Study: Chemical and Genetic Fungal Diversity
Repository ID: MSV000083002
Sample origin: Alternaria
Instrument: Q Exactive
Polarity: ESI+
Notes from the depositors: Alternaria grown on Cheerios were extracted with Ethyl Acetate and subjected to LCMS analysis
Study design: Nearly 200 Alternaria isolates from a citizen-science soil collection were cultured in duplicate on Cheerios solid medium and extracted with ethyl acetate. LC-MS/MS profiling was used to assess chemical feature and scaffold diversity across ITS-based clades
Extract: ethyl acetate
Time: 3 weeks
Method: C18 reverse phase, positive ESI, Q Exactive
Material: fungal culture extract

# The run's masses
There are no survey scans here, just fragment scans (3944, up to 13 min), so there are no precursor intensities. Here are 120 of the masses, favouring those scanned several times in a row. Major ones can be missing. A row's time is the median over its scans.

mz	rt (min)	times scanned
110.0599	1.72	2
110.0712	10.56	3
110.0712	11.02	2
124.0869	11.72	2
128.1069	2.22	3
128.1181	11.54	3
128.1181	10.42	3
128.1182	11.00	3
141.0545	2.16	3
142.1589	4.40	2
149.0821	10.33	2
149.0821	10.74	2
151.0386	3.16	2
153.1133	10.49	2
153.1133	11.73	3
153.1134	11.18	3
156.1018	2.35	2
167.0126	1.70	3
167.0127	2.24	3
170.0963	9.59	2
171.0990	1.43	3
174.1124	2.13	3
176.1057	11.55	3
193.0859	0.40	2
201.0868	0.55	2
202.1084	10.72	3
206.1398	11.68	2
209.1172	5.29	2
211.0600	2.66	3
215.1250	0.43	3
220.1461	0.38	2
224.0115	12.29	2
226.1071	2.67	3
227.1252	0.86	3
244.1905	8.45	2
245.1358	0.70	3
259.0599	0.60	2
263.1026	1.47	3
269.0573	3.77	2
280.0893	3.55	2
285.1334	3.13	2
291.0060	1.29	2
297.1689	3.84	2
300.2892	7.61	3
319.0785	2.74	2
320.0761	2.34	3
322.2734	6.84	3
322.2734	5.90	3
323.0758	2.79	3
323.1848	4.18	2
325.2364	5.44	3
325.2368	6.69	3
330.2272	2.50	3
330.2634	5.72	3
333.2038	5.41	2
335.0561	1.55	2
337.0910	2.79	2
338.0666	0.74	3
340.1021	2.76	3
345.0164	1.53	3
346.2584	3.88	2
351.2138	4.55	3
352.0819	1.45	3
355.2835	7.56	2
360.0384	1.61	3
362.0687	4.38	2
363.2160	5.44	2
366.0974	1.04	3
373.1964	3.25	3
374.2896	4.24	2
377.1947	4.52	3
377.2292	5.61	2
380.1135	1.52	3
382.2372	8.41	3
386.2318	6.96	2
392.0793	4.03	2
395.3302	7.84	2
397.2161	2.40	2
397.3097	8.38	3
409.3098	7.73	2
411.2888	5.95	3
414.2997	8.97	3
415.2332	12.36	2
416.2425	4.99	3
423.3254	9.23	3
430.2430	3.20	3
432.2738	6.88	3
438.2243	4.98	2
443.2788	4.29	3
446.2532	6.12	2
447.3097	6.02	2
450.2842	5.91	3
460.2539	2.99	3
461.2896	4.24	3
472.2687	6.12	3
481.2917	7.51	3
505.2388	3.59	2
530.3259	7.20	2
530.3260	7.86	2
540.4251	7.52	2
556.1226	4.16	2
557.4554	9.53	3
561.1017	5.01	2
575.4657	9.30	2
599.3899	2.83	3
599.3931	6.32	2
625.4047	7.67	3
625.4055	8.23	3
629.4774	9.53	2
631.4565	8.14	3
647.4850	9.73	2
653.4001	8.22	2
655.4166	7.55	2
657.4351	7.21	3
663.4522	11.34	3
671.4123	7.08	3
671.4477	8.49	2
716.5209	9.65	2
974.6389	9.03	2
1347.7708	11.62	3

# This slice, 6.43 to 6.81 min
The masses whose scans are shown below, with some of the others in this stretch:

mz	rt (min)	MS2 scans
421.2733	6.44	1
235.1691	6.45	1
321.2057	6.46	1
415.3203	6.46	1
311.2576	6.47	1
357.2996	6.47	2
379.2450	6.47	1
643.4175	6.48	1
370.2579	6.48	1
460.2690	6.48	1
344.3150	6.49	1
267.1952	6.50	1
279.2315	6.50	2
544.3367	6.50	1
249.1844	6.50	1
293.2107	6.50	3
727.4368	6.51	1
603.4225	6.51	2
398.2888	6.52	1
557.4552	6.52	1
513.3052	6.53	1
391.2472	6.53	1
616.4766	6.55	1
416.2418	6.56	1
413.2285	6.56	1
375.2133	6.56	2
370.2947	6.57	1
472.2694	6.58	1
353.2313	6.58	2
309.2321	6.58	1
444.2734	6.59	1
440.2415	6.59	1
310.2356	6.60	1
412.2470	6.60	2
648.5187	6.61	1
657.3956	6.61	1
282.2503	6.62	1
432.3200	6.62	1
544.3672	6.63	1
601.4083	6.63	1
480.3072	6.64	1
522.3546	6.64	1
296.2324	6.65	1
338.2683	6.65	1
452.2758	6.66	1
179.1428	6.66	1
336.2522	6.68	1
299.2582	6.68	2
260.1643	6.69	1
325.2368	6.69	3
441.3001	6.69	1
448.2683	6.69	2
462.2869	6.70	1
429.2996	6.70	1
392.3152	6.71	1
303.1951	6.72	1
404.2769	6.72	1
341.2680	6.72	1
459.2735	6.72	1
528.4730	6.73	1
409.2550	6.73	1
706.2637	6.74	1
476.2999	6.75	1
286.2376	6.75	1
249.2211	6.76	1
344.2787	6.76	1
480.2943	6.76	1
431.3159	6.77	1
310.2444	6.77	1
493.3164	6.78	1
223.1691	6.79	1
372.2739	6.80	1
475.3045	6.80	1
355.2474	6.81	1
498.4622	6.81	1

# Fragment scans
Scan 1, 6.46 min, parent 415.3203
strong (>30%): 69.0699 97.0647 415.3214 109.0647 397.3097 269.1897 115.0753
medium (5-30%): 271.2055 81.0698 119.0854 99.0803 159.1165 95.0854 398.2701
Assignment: Ion formula C27H43O3+; adduct and structure open. Class: Steroids and steroid derivatives.
Peak assignments:
m/z 69.0699 C5H9+
m/z 81.0698 C6H9+
m/z 95.0854 C7H11+
m/z 97.0647 C6H9O+
m/z 99.0803 C6H11O+
m/z 109.0647 C7H9O+
m/z 115.0753 C6H11O2+
m/z 119.0854 C9H11+
m/z 159.1165 C12H15+
m/z 269.1897 C19H25O+
m/z 271.2055 C19H27O+
m/z 397.3097 C27H41O2+ (loss of H2O)
m/z 415.3214 C27H43O3+ (precursor)

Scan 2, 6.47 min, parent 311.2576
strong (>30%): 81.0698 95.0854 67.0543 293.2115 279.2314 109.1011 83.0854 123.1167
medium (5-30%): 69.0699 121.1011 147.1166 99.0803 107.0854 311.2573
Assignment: Ion formula C19H35O3+; adduct and structure open.
Peak assignments:
m/z 67.0543 C5H7+
m/z 69.0699 C5H9+
m/z 81.0698 C6H9+
m/z 83.0854 C6H11+
m/z 95.0854 C7H11+
m/z 99.0803 C6H11O+
m/z 107.0854 C8H11+
m/z 109.1011 C8H13+
m/z 123.1167 C9H15+
m/z 147.1166 C11H15+
m/z 279.2314 C18H31O2+ (loss of CH4O)
m/z 311.2573 C19H35O3+ (precursor)

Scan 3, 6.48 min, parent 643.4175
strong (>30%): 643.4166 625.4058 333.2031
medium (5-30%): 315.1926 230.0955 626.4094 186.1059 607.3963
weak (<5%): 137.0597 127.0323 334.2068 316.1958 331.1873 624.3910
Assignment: Ion formula C36H60NaO8+; adduct and structure open.
Peak assignments:
m/z 137.0597 C8H9O2+
m/z 315.1926 C18H28NaO3+
m/z 331.1873 C18H28NaO4+
m/z 333.2031 C18H30NaO4+
m/z 625.4058 C36H58NaO7+ (loss of H2O)
m/z 643.4166 C36H60NaO8+ (precursor)

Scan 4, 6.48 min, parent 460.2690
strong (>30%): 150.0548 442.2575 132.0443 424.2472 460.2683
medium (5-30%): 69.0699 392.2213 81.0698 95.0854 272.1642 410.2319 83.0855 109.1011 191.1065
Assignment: Ion formula C26H38NO6+; adduct and structure open.
Peak assignments:
m/z 69.0699 C5H9+
m/z 81.0698 C6H9+
m/z 83.0855 C6H11+
m/z 95.0854 C7H11+
m/z 109.1011 C8H13+
m/z 132.0443 C8H6NO+
m/z 150.0548 C8H8NO2+
m/z 191.1065 C12H15O2+
m/z 272.1642 C17H22NO2+
m/z 392.2213 C25H30NO3+
m/z 410.2319 C25H32NO4+
m/z 424.2472 C26H34NO4+ (loss of 2 H2O)
m/z 442.2575 C26H36NO5+ (loss of H2O)
m/z 460.2683 C26H38NO6+ (precursor)

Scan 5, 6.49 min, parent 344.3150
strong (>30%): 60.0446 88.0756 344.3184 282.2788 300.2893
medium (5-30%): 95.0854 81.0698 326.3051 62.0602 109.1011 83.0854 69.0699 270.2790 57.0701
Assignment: Ion formula C20H42NO3+; adduct and structure open.
Ranked candidates for C20H41NO3 [M+H]+:
4-(hydroxymethyl)-2-methyl-6-tetradecyl-1,3-oxazinan-5-ol, CCCCCCCCCCCCCCC1OC(C)NC(CO)C1O 39%
something else 61%
Peak assignments:
m/z 57.0701 C4H9+
m/z 60.0446 C2H6NO+
m/z 62.0602 C2H8NO+
m/z 69.0699 C5H9+
m/z 81.0698 C6H9+
m/z 83.0854 C6H11+
m/z 88.0756 C4H10NO+
m/z 95.0854 C7H11+
m/z 109.1011 C8H13+
m/z 270.2790 C17H36NO+ (loss of C3H6O2)
m/z 282.2788 C18H36NO+ (loss of C2H6O2)
m/z 300.2893 C18H38NO2+ (loss of C2H4O)
m/z 326.3051 C20H40NO2+ (loss of H2O)
m/z 344.3184 C20H42NO3+ (precursor)

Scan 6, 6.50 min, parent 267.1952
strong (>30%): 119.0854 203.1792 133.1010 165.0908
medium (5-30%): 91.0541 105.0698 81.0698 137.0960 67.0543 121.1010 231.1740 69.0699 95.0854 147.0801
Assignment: Ion formula C16H27O3+; adduct and structure open.
Peak assignments:
m/z 67.0543 C5H7+
m/z 69.0699 C5H9+
m/z 81.0698 C6H9+
m/z 91.0541 C7H7+
m/z 95.0854 C7H11+
m/z 105.0698 C8H9+
m/z 119.0854 C9H11+
m/z 133.1010 C10H13+
m/z 137.0960 C9H13O+
m/z 165.0908 C10H13O2+
m/z 203.1792 C15H23+ (loss of CH2O2 + H2O)
m/z 231.1740 C16H23O+ (loss of 2 H2O)

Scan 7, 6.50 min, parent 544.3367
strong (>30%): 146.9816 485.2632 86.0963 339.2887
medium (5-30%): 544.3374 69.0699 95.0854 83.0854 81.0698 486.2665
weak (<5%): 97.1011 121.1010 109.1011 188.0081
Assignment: Lipid LPC 18:1 (C26H52NO7P, [M+Na]+); chains and positions are not fixed.
Peak assignments:
m/z 69.0699 C5H9+
m/z 81.0698 C6H9+
m/z 83.0854 C6H11+
m/z 86.0963 C5H12N+
m/z 95.0854 C7H11+
m/z 97.1011 C7H13+
m/z 146.9816 C2H5NaO4P+
m/z 339.2887 C21H39O3+
m/z 485.2632 C23H43NaO7P+ (loss of C3H9N)
m/z 544.3374 C26H52NNaO7P+ (precursor)

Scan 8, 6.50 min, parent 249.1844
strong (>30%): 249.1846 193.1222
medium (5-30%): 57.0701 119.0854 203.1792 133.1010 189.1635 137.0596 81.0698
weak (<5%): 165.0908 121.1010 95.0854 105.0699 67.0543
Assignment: Ion formula C16H25O2+; adduct and structure open.
Peak assignments:
m/z 57.0701 C4H9+
m/z 67.0543 C5H7+
m/z 81.0698 C6H9+
m/z 95.0854 C7H11+
m/z 105.0699 C8H9+
m/z 119.0854 C9H11+
m/z 133.1010 C10H13+
m/z 137.0596 C8H9O2+
m/z 165.0908 C10H13O2+ (loss of C6H12)
m/z 189.1635 C14H21+ (loss of C2H4O2)
m/z 193.1222 C12H17O2+ (loss of C4H8)
m/z 203.1792 C15H23+ (loss of CH2O2)
m/z 249.1846 C16H25O2+ (precursor)

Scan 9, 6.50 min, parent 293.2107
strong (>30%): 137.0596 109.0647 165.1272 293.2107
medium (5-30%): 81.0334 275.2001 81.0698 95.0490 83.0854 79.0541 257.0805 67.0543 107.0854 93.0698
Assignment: Ion formula C18H29O3+; adduct and structure open.
Peak assignments:
m/z 67.0543 C5H7+
m/z 79.0541 C6H7+
m/z 81.0334 C5H5O+
m/z 81.0698 C6H9+
m/z 83.0854 C6H11+
m/z 93.0698 C7H9+
m/z 95.0490 C6H7O+
m/z 107.0854 C8H11+
m/z 109.0647 C7H9O+
m/z 137.0596 C8H9O2+
m/z 165.1272 C11H17O+
m/z 275.2001 C18H27O2+ (loss of H2O)
m/z 293.2107 C18H29O3+ (precursor)

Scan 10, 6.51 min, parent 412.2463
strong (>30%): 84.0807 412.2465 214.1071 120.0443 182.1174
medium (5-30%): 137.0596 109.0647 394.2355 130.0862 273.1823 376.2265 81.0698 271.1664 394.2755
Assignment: Ion formula C25H34NO4+; adduct and structure open.
Peak assignments:
m/z 81.0698 C6H9+
m/z 84.0807 C5H10N+
m/z 109.0647 C7H9O+
m/z 120.0443 C7H6NO+
m/z 130.0862 C6H12NO2+
m/z 137.0596 C8H9O2+
m/z 182.1174 C10H16NO2+
m/z 214.1071 C10H16NO4+
m/z 376.2265 C25H30NO2+ (loss of 2 H2O)
m/z 412.2465 C25H34NO4+ (precursor)

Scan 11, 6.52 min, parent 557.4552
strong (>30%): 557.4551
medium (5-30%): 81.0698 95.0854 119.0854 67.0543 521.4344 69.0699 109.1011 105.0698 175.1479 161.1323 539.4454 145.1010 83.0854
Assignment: Ion formula C36H61O4+; adduct and structure open. Class: Fatty Acyls.
Peak assignments:
m/z 67.0543 C5H7+
m/z 69.0699 C5H9+
m/z 81.0698 C6H9+
m/z 83.0854 C6H11+
m/z 95.0854 C7H11+
m/z 105.0698 C8H9+
m/z 109.1011 C8H13+
m/z 119.0854 C9H11+
m/z 145.1010 C11H13+
m/z 161.1323 C12H17+
m/z 175.1479 C13H19+
m/z 521.4344 C36H57O2+ (loss of 2 H2O)
m/z 539.4454 C36H59O3+ (loss of H2O)
m/z 557.4551 C36H61O4+ (precursor)

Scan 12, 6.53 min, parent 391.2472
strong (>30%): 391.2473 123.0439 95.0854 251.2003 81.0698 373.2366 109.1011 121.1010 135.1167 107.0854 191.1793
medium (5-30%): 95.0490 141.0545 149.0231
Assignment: Ion formula C23H35O5+; adduct and structure open. Class: Prenol lipids.
Peak assignments:
m/z 81.0698 C6H9+
m/z 95.0490 C6H7O+
m/z 95.0854 C7H11+
m/z 107.0854 C8H11+
m/z 109.1011 C8H13+
m/z 123.0439 C7H7O2+
m/z 135.1167 C10H15+
m/z 141.0545 C7H9O3+
m/z 149.0231 C8H5O3+
m/z 191.1793 C14H23+
m/z 251.2003 C16H27O2+
m/z 373.2366 C23H33O4+ (loss of H2O)
m/z 391.2473 C23H35O5+ (precursor)

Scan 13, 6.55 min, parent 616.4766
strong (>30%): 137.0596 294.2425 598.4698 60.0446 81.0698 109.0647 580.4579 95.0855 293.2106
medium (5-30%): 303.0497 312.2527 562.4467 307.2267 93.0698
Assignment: Ion formula probably C34H66NO8+.
Peak assignments:
m/z 81.0698 C6H9+
m/z 93.0698 C7H9+
m/z 95.0855 C7H11+
m/z 109.0647 C7H9O+
m/z 137.0596 C8H9O2+
m/z 293.2106 C18H29O3+
m/z 294.2425 C18H32NO2+
m/z 307.2267 C19H31O3+
m/z 312.2527 C18H34NO3+
m/z 562.4467 C34H60NO5+ (loss of 3 H2O)
m/z 580.4579 C34H62NO6+ (loss of 2 H2O)

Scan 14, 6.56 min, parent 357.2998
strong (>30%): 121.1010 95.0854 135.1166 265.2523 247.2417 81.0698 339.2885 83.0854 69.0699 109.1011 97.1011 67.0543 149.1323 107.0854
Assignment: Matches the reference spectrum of MG 18:1: C21H40O4, ion [M+H]+. Compound class: monoacylglycerol.
Peak assignments:
m/z 67.0543 C5H7+
m/z 69.0699 C5H9+
m/z 81.0698 C6H9+
m/z 83.0854 C6H11+
m/z 95.0854 C7H11+
m/z 97.1011 C7H13+
m/z 107.0854 C8H11+
m/z 109.1011 C8H13+
m/z 135.1166 C10H15+
m/z 149.1323 C11H17+
m/z 247.2417 C18H31+
m/z 265.2523 C18H33O+ (loss of C3H8O3)
m/z 339.2885 C21H39O3+ (loss of H2O)

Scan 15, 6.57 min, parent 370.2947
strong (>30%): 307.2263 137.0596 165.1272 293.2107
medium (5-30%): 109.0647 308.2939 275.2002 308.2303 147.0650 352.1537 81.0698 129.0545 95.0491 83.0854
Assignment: Ion formula C21H40NO4+; adduct and structure open.
Peak assignments:
m/z 81.0698 C6H9+
m/z 83.0854 C6H11+
m/z 95.0491 C6H7O+
m/z 109.0647 C7H9O+
m/z 129.0545 C6H9O3+
m/z 137.0596 C8H9O2+
m/z 147.0650 C6H11O4+
m/z 165.1272 C11H17O+
m/z 275.2002 C18H27O2+
m/z 293.2107 C18H29O3+
m/z 307.2263 C19H31O3+
m/z 308.2939 C20H38NO+ (loss of CH2O3)

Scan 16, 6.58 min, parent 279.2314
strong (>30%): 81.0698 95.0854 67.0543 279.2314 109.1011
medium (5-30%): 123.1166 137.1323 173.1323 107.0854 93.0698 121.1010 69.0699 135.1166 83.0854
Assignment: Ion formula C18H31O2+; adduct and structure open. Class: Fatty Acyls.
Peak assignments:
m/z 67.0543 C5H7+
m/z 69.0699 C5H9+
m/z 81.0698 C6H9+
m/z 83.0854 C6H11+
m/z 93.0698 C7H9+
m/z 95.0854 C7H11+
m/z 107.0854 C8H11+
m/z 109.1011 C8H13+
m/z 123.1166 C9H15+
m/z 135.1166 C10H15+
m/z 137.1323 C10H17+
m/z 279.2314 C18H31O2+ (precursor)

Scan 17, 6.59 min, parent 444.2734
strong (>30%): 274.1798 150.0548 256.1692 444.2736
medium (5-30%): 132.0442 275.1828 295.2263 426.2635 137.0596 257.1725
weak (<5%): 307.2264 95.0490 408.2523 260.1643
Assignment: Ion formula C26H38NO5+; adduct and structure open.
Peak assignments:
m/z 95.0490 C6H7O+
m/z 132.0442 C8H6NO+
m/z 137.0596 C8H9O2+
m/z 150.0548 C8H8NO2+
m/z 256.1692 C17H22NO+
m/z 274.1798 C17H24NO2+
m/z 295.2263 C18H31O3+
m/z 307.2264 C19H31O3+
m/z 426.2635 C26H36NO4+ (loss of H2O)
m/z 444.2736 C26H38NO5+ (precursor)

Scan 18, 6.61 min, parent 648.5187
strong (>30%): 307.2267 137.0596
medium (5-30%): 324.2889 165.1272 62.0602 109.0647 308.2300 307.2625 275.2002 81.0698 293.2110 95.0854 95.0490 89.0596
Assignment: Ion formula probably C39H70NO6+.
Peak assignments:
m/z 81.0698 C6H9+
m/z 95.0490 C6H7O+
m/z 95.0854 C7H11+
m/z 109.0647 C7H9O+
m/z 137.0596 C8H9O2+
m/z 165.1272 C11H17O+
m/z 275.2002 C18H27O2+
m/z 293.2110 C18H29O3+
m/z 307.2267 C19H31O3+
m/z 307.2625 C20H35O2+
m/z 324.2889 C20H38NO2+

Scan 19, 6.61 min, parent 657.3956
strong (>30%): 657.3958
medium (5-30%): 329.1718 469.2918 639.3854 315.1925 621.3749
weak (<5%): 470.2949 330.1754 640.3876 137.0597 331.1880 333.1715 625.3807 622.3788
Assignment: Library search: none. No formula scored well. Neutral losses: H2O to 639.3854, 2 H2O to 621.3749. Fragments with one fitting formula: 137.0597 C8H9O2+.

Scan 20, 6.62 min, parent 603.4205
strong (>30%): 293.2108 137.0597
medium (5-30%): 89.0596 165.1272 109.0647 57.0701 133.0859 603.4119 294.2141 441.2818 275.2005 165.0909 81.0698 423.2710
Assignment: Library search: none. Candidate ion formulas, none certain: C31H59N2O9+ 0.59. Top candidate: [M+NH4]+ of C31H55NO9. Under C31H59N2O9+: fragments: 441.2818 C19H41N2O9+, 423.2710 C19H39N2O8+, 293.2108 C18H29O3+, 275.2005 C18H27O2+, 165.1272 C11H17O+, 165.0909 C10H13O2+, 137.0597 C8H9O2+, 109.0647 C7H9O+, 81.0698 C6H9+, 57.0701 C4H9+.

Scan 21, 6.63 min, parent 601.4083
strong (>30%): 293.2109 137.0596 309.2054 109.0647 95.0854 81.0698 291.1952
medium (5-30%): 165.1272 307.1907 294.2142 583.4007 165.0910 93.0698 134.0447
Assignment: Ion formula probably C36H57O7+.
Peak assignments:
m/z 81.0698 C6H9+
m/z 93.0698 C7H9+
m/z 95.0854 C7H11+
m/z 109.0647 C7H9O+
m/z 137.0596 C8H9O2+
m/z 165.0910 C10H13O2+
m/z 165.1272 C11H17O+
m/z 291.1952 C18H27O3+
m/z 293.2109 C18H29O3+
m/z 307.1907 C18H27O4+
m/z 309.2054 C18H29O4+
m/z 583.4007 C36H55O6+ (loss of H2O)

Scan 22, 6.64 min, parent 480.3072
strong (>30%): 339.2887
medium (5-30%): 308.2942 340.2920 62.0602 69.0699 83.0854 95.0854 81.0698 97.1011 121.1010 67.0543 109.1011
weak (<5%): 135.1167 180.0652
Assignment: Fragments are those of a lysophosphatidylethanolamine. Mass fits LPE 18:1, C23H46NO7P, as [M+H]+.
Peak assignments:
m/z 62.0602 C2H8NO+
m/z 67.0543 C5H7+
m/z 69.0699 C5H9+
m/z 81.0698 C6H9+
m/z 83.0854 C6H11+
m/z 95.0854 C7H11+
m/z 97.1011 C7H13+
m/z 109.1011 C8H13+
m/z 135.1167 C10H15+
m/z 180.0652 C9H10NO3+
m/z 308.2942 C20H38NO+
m/z 339.2887 C21H39O3+

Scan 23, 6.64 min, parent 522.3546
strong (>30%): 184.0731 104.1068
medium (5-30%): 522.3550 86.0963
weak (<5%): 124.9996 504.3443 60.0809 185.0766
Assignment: [M+H]+ of LPC 18:1, C26H52NO7P (rule-based lipid annotation). Double-bond position and branching are not determined.
Peak assignments:
m/z 86.0963 C5H12N+
m/z 104.1068 C5H14NO+
m/z 124.9996 C2H6O4P+
m/z 184.0731 C5H15NO4P+
m/z 522.3550 C26H53NO7P+ (precursor)

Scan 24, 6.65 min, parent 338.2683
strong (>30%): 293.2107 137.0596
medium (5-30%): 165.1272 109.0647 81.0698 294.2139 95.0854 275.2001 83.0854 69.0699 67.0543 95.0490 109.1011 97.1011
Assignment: Ion formula C20H36NO3+; adduct and structure open.
Peak assignments:
m/z 67.0543 C5H7+
m/z 69.0699 C5H9+
m/z 81.0698 C6H9+
m/z 83.0854 C6H11+
m/z 95.0490 C6H7O+
m/z 95.0854 C7H11+
m/z 97.1011 C7H13+
m/z 109.0647 C7H9O+
m/z 109.1011 C8H13+
m/z 137.0596 C8H9O2+
m/z 165.1272 C11H17O+
m/z 275.2001 C18H27O2+
m/z 293.2107 C18H29O3+ (loss of C2H7N)

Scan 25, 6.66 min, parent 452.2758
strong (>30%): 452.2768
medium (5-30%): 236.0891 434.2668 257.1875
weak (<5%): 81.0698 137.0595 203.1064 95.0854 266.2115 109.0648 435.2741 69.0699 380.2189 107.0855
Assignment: Ion C26H39NNaO4+, likely [M+Na]+ of C26H39NO4; structure open.
Peak assignments:
m/z 69.0699 C5H9+
m/z 81.0698 C6H9+
m/z 95.0854 C7H11+
m/z 107.0855 C8H11+
m/z 109.0648 C7H9O+
m/z 137.0595 C8H9O2+
m/z 203.1064 C13H15O2+
m/z 236.0891 C10H15NNaO4+
m/z 257.1875 C16H26NaO+
m/z 266.2115 C16H28NO2+
m/z 380.2189 C22H31NNaO3+ (loss of C4H8O)
m/z 434.2668 C26H37NNaO3+ (loss of H2O)
m/z 435.2741 C26H38NNaO3+•
m/z 452.2768 C26H39NNaO4+ (precursor)

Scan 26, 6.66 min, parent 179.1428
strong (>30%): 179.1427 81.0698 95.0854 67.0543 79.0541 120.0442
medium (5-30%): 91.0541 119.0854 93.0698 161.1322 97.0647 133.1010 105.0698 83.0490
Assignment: Ion formula C12H19O+; adduct and structure open.
Peak assignments:
m/z 67.0543 C5H7+
m/z 79.0541 C6H7+
m/z 81.0698 C6H9+ (loss of C6H10O)
m/z 83.0490 C5H7O+ (loss of C7H12)
m/z 91.0541 C7H7+ (loss of C5H12O)
m/z 93.0698 C7H9+ (loss of C5H10O)
m/z 95.0854 C7H11+ (loss of C5H8O)
m/z 97.0647 C6H9O+ (loss of C6H10)
m/z 105.0698 C8H9+ (loss of C4H10O)
m/z 119.0854 C9H11+ (loss of C3H8O)
m/z 133.1010 C10H13+ (loss of C2H6O)
m/z 161.1322 C12H17+ (loss of H2O)
m/z 179.1427 C12H19O+ (precursor)

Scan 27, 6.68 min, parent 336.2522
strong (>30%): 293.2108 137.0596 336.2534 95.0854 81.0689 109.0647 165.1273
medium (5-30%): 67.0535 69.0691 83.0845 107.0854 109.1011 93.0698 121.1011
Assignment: Ion formula C20H34NO3+; adduct and structure open.
Peak assignments:
m/z 67.0535 C5H7+
m/z 69.0691 C5H9+
m/z 81.0689 C6H9+
m/z 83.0845 C6H11+
m/z 93.0698 C7H9+
m/z 95.0854 C7H11+
m/z 107.0854 C8H11+
m/z 109.0647 C7H9O+
m/z 109.1011 C8H13+
m/z 137.0596 C8H9O2+
m/z 165.1273 C11H17O+
m/z 293.2108 C18H29O3+ (loss of C2H5N)
m/z 336.2534 C20H34NO3+ (precursor)

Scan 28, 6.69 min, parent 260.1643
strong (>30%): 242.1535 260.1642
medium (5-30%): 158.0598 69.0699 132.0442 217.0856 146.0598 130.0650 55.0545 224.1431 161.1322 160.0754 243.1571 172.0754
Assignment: Ion formula C16H22NO2+; adduct and structure open.
Peak assignments:
m/z 55.0545 C4H7+
m/z 69.0699 C5H9+
m/z 130.0650 C9H8N+
m/z 132.0442 C8H6NO+
m/z 146.0598 C9H8NO+
m/z 158.0598 C10H8NO+
m/z 160.0754 C10H10NO+
m/z 161.1322 C12H17+ (loss of C4H5NO2)
m/z 172.0754 C11H10NO+ (loss of C5H12O)
m/z 224.1431 C16H18N+ (loss of 2 H2O)
m/z 242.1535 C16H20NO+ (loss of H2O)
m/z 260.1642 C16H22NO2+ (precursor)

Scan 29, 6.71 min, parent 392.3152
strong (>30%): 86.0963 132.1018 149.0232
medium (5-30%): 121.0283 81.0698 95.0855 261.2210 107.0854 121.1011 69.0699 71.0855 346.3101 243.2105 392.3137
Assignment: C24H41NO3, seen as [M+H]+: FA 18:3 amide of leucine. Belongs to N-acyl amide.
Peak assignments:
m/z 81.0698 C6H9+
m/z 86.0963 C5H12N+
m/z 95.0855 C7H11+
m/z 107.0854 C8H11+
m/z 132.1018 C6H14NO2+
m/z 149.0232 C8H5O3+
m/z 243.2105 C18H27+
m/z 261.2210 C18H29O+
m/z 346.3101 C23H40NO+ (loss of CH2O2)
m/z 392.3137 C24H42NO3+ (precursor)

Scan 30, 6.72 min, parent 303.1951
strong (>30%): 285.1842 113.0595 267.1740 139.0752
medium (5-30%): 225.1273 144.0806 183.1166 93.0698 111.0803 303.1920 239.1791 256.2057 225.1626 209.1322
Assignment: Ion formula C19H27O3+; adduct and structure open.
Peak assignments:
m/z 93.0698 C7H9+
m/z 111.0803 C7H11O+
m/z 113.0595 C6H9O2+
m/z 139.0752 C8H11O2+
m/z 183.1166 C14H15+
m/z 209.1322 C16H17+
m/z 225.1273 C16H17O+
m/z 225.1626 C17H21+ (loss of C2H6O3)
m/z 239.1791 C18H23+ (loss of CH2O2 + H2O)
m/z 267.1740 C19H23O+ (loss of 2 H2O)
m/z 285.1842 C19H25O2+ (loss of H2O)
m/z 303.1920 C19H27O3+ (precursor)

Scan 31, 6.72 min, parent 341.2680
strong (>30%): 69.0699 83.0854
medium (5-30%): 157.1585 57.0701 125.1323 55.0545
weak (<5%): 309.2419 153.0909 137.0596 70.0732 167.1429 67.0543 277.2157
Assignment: Ion C20H37O4+, likely [M+H]+ of C20H36O4; structure open.
Peak assignments:
m/z 55.0545 C4H7+
m/z 57.0701 C4H9+
m/z 69.0699 C5H9+
m/z 83.0854 C6H11+
m/z 125.1323 C9H17+
m/z 157.1585 C10H21O+
m/z 309.2419 C19H33O3+ (loss of CH4O)

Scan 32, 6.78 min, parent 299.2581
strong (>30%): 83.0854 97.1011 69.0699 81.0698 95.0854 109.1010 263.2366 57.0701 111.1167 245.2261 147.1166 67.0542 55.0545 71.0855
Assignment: Ion formula C18H35O3+; adduct and structure open.
Peak assignments:
m/z 55.0545 C4H7+
m/z 57.0701 C4H9+
m/z 67.0542 C5H7+
m/z 69.0699 C5H9+
m/z 71.0855 C5H11+
m/z 81.0698 C6H9+
m/z 83.0854 C6H11+
m/z 95.0854 C7H11+
m/z 97.1011 C7H13+
m/z 109.1010 C8H13+
m/z 111.1167 C8H15+
m/z 147.1166 C11H15+
m/z 245.2261 C18H29+ (loss of 3 H2O)
m/z 263.2366 C18H31O+ (loss of 2 H2O)

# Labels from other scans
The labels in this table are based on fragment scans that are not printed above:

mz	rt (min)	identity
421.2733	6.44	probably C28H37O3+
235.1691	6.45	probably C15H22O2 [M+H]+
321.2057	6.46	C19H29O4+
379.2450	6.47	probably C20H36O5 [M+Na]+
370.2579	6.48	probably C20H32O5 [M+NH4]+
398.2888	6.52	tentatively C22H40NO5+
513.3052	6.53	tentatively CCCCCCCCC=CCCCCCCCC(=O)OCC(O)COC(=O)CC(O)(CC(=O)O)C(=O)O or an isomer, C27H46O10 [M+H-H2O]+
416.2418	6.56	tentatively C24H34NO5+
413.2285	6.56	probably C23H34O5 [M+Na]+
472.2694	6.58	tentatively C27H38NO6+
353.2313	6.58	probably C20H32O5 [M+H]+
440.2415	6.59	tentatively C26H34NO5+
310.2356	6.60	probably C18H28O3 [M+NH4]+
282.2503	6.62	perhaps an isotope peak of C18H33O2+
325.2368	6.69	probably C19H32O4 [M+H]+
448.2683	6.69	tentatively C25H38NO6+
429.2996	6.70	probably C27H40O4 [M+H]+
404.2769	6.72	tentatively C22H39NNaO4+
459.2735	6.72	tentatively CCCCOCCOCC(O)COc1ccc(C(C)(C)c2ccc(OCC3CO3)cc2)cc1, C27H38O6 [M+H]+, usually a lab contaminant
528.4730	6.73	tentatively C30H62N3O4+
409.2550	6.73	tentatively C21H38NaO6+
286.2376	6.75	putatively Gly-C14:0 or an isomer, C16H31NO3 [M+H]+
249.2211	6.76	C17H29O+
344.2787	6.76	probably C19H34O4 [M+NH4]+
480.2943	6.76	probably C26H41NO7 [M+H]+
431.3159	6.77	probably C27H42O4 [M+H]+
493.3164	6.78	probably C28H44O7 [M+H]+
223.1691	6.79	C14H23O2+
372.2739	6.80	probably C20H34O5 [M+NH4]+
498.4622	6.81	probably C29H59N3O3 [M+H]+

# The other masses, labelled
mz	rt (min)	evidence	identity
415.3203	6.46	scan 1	C27H43O3+
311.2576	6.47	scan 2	C19H35O3+
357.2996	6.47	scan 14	putatively MG 18:1, C21H40O4 [M+H]+
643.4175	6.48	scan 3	C36H60NaO8+
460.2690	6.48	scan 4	C26H38NO6+
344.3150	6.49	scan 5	C20H42NO3+
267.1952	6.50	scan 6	C16H27O3+
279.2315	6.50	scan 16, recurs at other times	C18H31O2+ (perhaps background, or a peak's tail)
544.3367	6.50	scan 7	LPC 18:1, C26H52NO7P [M+Na]+
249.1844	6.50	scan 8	C16H25O2+
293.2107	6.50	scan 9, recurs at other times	C18H29O3+ (perhaps background, or a peak's tail)
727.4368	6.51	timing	probably [2M+Na]+ of the molecule that gives 353.2313 (C20H32O5)
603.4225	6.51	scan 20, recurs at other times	not assigned (perhaps background, or a peak's tail)
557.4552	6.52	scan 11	C36H61O4+
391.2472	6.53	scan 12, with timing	probably [M+H]+ of the molecule that gives 413.2285 (C23H34O5)
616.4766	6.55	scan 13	tentatively C34H66NO8+
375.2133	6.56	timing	probably [M+Na]+ of the molecule that gives 353.2313 (C20H32O5)
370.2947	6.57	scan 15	C21H40NO4+
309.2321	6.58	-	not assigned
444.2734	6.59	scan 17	C26H38NO5+
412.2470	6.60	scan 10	C25H34NO4+
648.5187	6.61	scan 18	tentatively C39H70NO6+
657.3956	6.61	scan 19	not assigned
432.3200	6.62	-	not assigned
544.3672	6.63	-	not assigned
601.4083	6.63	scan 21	tentatively C36H57O7+
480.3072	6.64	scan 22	LPE 18:1, C23H46NO7P [M+H]+
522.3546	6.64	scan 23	LPC 18:1, C26H52NO7P [M+H]+
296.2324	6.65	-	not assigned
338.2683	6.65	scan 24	C20H36NO3+
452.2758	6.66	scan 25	probably C26H39NO4 [M+Na]+
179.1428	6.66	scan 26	C12H19O+
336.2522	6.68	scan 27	C20H34NO3+
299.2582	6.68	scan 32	C18H35O3+
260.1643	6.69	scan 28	C16H22NO2+
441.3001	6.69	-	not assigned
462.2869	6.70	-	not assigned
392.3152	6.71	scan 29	putatively FA 18:3 amide of leucine, C24H41NO3 [M+H]+
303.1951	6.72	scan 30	C19H27O3+
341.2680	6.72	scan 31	probably C20H36O4 [M+H]+
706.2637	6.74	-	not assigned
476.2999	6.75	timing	probably [M+NH4]+ of the molecule that gives 459.2735 (C27H38O6), usually a lab contaminant
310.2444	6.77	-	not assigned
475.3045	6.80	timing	probably [M+H-H2O]+ of the molecule that gives 493.3164 (C28H44O7)
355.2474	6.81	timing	probably [M+H]+ of the molecule that gives 372.2739 (C20H34O5)

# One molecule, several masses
- At 6.56 min, 2 masses probably come from one molecule, C23H34O5: 413.2285 [M+Na]+ and 391.2472 [M+H]+.
- At 6.58 min, 3 masses probably come from one molecule, C20H32O5: 353.2313 [M+H]+, 375.2133 [M+Na]+ and 727.4368 [2M+Na]+.
- At 6.72 min, 2 masses probably come from one molecule, tentatively CCCCOCCOCC(O)COc1ccc(C(C)(C)c2ccc(OCC3CO3)cc2)cc1 (C27H38O6), usually a lab contaminant: 459.2735 [M+H]+ and 476.2999 [M+NH4]+.
- At 6.78 min, 2 masses probably come from one molecule, C28H44O7: 493.3164 [M+H]+ and 475.3045 [M+H-H2O]+.
- At 6.80 min, 2 masses probably come from one molecule, C20H34O5: 372.2739 [M+NH4]+ and 355.2474 [M+H]+.